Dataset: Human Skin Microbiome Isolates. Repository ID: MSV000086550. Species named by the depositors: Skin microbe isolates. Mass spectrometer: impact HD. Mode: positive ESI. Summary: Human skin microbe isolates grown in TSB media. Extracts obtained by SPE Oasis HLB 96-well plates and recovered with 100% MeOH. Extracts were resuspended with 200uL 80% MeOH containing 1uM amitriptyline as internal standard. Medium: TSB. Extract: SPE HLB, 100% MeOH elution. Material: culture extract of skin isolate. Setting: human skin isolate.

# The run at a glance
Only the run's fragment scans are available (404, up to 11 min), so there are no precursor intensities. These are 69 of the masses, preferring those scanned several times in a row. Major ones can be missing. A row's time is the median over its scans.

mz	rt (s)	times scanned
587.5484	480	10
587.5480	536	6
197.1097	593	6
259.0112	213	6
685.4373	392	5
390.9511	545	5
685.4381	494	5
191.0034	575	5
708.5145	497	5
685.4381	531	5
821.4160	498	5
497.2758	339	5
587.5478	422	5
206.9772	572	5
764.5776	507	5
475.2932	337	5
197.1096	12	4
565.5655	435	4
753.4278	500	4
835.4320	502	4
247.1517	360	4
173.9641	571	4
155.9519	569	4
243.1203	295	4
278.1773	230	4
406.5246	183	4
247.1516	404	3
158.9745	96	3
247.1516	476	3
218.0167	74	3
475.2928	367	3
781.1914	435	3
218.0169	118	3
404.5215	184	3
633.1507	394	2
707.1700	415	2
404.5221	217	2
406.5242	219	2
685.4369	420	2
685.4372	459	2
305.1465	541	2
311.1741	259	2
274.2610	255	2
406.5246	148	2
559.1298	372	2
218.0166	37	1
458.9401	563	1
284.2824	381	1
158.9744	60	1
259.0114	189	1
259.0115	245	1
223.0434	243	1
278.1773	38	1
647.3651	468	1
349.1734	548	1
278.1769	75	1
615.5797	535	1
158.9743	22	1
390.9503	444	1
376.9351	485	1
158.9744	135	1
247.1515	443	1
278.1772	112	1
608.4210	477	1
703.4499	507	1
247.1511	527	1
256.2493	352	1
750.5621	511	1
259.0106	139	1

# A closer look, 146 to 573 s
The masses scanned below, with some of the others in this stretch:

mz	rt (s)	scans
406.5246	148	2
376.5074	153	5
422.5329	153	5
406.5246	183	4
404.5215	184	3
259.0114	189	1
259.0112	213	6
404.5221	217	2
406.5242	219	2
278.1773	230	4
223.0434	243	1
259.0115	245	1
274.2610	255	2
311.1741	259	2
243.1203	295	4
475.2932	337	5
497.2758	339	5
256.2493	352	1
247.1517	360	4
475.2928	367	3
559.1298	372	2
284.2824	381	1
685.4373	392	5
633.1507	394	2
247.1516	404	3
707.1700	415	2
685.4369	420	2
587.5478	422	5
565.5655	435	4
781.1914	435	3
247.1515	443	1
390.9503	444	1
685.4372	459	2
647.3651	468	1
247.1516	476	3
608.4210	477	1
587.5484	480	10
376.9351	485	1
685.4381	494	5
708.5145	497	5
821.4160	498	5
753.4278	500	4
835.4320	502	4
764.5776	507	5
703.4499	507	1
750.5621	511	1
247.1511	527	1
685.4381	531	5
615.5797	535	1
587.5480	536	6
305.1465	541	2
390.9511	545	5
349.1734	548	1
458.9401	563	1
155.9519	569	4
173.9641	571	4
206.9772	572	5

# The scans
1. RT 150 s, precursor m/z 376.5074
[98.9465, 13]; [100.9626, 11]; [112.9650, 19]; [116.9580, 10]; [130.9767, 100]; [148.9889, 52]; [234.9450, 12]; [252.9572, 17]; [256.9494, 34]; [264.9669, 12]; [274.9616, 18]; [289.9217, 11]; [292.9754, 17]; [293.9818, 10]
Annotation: Reads as inorganic or metal-containing ion.

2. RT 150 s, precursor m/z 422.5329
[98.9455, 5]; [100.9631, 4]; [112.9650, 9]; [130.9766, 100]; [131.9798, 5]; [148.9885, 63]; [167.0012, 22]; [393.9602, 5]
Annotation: Reads as inorganic or metal-containing ion.

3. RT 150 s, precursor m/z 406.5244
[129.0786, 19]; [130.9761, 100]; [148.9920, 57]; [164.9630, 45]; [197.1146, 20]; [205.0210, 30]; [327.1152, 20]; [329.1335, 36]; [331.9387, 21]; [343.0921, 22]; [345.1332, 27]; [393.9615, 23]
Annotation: Reads as inorganic or metal-containing ion.

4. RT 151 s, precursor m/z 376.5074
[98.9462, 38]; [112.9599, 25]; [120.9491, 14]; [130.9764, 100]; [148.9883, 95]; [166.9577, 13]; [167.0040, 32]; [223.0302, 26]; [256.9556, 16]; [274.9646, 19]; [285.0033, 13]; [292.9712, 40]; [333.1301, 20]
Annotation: Reads as inorganic or metal-containing ion.

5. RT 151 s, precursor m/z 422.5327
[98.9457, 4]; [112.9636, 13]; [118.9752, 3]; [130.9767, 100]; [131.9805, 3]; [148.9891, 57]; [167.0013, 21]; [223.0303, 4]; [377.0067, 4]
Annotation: Reads as inorganic or metal-containing ion.

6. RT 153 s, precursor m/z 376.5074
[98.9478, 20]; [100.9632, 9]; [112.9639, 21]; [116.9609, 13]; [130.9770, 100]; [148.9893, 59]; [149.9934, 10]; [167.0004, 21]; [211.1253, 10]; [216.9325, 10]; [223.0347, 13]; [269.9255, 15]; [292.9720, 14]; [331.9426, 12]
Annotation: Reads as inorganic or metal-containing ion. This scan alone may not settle the call.

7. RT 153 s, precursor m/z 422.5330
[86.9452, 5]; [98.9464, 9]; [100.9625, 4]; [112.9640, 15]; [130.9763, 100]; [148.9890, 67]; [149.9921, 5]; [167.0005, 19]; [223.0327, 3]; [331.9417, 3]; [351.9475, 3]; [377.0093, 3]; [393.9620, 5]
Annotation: Reads as inorganic or metal-containing ion.

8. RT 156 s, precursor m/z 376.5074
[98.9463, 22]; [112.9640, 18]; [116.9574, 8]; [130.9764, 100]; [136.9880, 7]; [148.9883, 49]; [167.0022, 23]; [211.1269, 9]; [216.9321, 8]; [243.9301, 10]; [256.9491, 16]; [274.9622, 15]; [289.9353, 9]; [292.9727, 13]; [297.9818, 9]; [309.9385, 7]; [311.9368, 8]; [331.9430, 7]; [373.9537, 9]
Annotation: Reads as inorganic or metal-containing ion.

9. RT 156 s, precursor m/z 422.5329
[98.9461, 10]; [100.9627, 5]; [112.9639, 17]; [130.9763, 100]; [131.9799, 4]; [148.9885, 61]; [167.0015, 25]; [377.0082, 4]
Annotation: Reads as inorganic or metal-containing ion.

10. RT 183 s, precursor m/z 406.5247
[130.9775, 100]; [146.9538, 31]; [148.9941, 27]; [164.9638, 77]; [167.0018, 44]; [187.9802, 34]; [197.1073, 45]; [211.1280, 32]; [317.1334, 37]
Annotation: Reads as inorganic or metal-containing ion.

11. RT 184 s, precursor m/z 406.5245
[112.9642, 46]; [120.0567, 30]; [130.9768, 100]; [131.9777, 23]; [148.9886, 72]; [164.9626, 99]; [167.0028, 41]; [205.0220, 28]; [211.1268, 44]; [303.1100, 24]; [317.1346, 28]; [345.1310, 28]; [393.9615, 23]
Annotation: Reads as inorganic or metal-containing ion.

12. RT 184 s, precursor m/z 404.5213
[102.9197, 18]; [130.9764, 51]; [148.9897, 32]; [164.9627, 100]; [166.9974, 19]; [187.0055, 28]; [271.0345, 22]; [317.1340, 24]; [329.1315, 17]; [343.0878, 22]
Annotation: Reads as inorganic or metal-containing ion. This scan alone may not settle the call.

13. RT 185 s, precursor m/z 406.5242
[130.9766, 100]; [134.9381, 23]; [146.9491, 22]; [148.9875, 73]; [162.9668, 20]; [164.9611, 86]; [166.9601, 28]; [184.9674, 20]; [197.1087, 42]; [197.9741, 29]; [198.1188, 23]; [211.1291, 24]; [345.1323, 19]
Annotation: Reads as inorganic or metal-containing ion.

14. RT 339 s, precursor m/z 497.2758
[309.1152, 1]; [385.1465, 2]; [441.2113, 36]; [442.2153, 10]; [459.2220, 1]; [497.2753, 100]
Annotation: Ion formula probably C26H34N8NaO+. This scan alone may not settle the call.
Peaks: 497.2753: C26H34N8NaO+ precursor; 441.2113: C22H26N8NaO+

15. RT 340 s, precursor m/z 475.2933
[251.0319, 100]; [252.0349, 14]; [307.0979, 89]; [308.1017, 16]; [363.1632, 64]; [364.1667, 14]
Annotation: Ion formula probably C26H35N8O+. This ion alone may not settle the call. Some main peaks are unassigned, so the spectrum may be mixed.

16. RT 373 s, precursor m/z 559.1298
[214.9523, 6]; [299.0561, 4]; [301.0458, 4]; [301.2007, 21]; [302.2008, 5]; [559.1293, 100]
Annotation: Ion formula probably C26H25ClN6NaO3S+. This scan alone may not settle the call.

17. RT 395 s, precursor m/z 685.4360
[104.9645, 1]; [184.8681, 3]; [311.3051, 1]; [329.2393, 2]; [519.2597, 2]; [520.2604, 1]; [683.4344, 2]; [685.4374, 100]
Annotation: Ion formula probably C42H63NaO4P+. This scan alone may not settle the call.

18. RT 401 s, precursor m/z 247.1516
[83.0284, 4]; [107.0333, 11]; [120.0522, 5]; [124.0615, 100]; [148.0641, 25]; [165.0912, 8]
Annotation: No annotation.

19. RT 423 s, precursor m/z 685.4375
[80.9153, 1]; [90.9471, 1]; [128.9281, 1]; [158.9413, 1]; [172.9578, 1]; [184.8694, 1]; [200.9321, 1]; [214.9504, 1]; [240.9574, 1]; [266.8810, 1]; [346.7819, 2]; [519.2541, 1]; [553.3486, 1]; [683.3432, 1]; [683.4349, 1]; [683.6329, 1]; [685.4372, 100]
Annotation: Ion formula probably C37H67O7P2+. This scan alone may not settle the call.

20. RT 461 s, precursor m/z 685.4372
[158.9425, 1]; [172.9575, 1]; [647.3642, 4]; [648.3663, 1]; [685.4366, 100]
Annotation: Ion formula probably C42H63NaO4P+. This ion alone may not settle the call.

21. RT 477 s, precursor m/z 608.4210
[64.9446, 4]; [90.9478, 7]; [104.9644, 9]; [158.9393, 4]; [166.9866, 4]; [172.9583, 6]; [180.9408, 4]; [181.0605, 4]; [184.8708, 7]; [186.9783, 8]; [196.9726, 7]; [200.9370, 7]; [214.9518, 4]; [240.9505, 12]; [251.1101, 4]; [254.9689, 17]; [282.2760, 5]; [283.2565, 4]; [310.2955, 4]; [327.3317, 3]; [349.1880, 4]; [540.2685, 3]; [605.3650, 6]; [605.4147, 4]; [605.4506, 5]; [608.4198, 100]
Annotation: Ion formula probably C31H64NO6P2+. This scan alone may not settle the call.

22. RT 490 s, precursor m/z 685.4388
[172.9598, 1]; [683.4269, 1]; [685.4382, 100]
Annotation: Ion formula probably C42H63NaO4P+. This ion alone may not settle the call.

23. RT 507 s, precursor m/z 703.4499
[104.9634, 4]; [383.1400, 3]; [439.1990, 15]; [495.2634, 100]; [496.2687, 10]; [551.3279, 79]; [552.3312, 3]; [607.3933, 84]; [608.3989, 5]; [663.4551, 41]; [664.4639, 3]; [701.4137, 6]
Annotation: Ion formula probably C42H65NaO5P+.
Peaks: 663.4551: C42H64O4P+; 495.2634: C28H41NaO4P+

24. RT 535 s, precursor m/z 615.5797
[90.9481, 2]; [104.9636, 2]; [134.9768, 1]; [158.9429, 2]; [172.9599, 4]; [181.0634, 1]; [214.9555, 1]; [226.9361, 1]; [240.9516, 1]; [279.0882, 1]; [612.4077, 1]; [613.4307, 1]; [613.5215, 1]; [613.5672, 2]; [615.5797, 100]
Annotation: Reads as inorganic or metal-containing ion.

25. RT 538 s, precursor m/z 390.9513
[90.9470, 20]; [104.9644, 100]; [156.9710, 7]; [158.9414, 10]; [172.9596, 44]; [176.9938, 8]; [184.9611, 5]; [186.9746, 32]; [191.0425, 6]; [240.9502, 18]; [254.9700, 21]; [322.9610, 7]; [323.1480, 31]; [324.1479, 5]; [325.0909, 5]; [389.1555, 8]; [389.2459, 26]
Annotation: Reads as inorganic or metal-containing ion.

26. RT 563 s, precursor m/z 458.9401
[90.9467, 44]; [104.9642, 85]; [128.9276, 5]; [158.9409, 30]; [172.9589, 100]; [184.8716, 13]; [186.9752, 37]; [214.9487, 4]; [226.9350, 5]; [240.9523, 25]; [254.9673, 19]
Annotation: Reads as inorganic or metal-containing ion.

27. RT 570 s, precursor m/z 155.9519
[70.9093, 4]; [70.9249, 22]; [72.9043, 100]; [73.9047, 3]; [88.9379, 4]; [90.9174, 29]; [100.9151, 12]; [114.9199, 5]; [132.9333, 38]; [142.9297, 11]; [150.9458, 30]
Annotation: Reads as inorganic or metal-containing ion.

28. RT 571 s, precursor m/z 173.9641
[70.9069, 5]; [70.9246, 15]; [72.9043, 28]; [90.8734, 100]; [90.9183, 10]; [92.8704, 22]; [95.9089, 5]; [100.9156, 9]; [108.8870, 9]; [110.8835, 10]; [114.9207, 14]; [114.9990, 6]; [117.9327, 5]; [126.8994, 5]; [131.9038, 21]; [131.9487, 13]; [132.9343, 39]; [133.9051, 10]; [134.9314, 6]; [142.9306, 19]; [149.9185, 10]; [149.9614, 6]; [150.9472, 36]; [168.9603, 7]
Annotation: Reads as inorganic or metal-containing ion.

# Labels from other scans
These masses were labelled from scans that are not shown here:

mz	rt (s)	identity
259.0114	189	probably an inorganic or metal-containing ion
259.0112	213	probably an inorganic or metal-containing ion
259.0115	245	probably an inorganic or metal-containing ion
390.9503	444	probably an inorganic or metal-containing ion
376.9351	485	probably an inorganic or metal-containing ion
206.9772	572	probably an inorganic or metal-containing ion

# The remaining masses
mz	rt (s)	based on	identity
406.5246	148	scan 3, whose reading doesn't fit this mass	unlabelled
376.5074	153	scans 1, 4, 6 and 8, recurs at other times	probably an inorganic or metal-containing ion (perhaps background, or a peak's tail)
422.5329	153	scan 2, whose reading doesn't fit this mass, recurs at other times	unlabelled (perhaps background, or a peak's tail)
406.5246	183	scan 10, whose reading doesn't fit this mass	unlabelled
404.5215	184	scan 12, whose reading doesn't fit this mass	unlabelled
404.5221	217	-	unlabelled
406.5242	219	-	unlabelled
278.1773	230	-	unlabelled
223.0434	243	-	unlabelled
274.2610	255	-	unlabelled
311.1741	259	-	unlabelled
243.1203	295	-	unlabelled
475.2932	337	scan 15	tentatively C26H35N8O+ (the spectrum may be mixed)
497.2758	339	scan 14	tentatively C26H34N8NaO+
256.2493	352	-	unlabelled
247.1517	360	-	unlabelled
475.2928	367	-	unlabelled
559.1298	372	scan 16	tentatively C26H25ClN6NaO3S+
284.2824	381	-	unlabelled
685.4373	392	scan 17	tentatively C42H63NaO4P+
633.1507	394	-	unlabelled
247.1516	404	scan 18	unlabelled
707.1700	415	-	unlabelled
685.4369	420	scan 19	tentatively C37H67O7P2+
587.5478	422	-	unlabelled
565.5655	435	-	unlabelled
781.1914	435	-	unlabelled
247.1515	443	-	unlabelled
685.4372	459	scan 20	tentatively C42H63NaO4P+
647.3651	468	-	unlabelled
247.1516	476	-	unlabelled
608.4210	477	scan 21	tentatively C31H64NO6P2+
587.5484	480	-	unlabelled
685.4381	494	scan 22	tentatively C42H63NaO4P+
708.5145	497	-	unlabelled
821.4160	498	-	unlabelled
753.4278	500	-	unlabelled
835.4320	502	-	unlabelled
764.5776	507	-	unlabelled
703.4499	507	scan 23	tentatively C42H65NaO5P+
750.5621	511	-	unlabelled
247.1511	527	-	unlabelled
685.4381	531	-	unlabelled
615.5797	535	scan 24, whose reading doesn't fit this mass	unlabelled
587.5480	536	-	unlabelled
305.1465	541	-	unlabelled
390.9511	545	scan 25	probably an inorganic or metal-containing ion
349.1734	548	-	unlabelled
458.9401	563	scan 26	probably an inorganic or metal-containing ion
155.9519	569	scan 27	probably an inorganic or metal-containing ion
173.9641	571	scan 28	probably an inorganic or metal-containing ion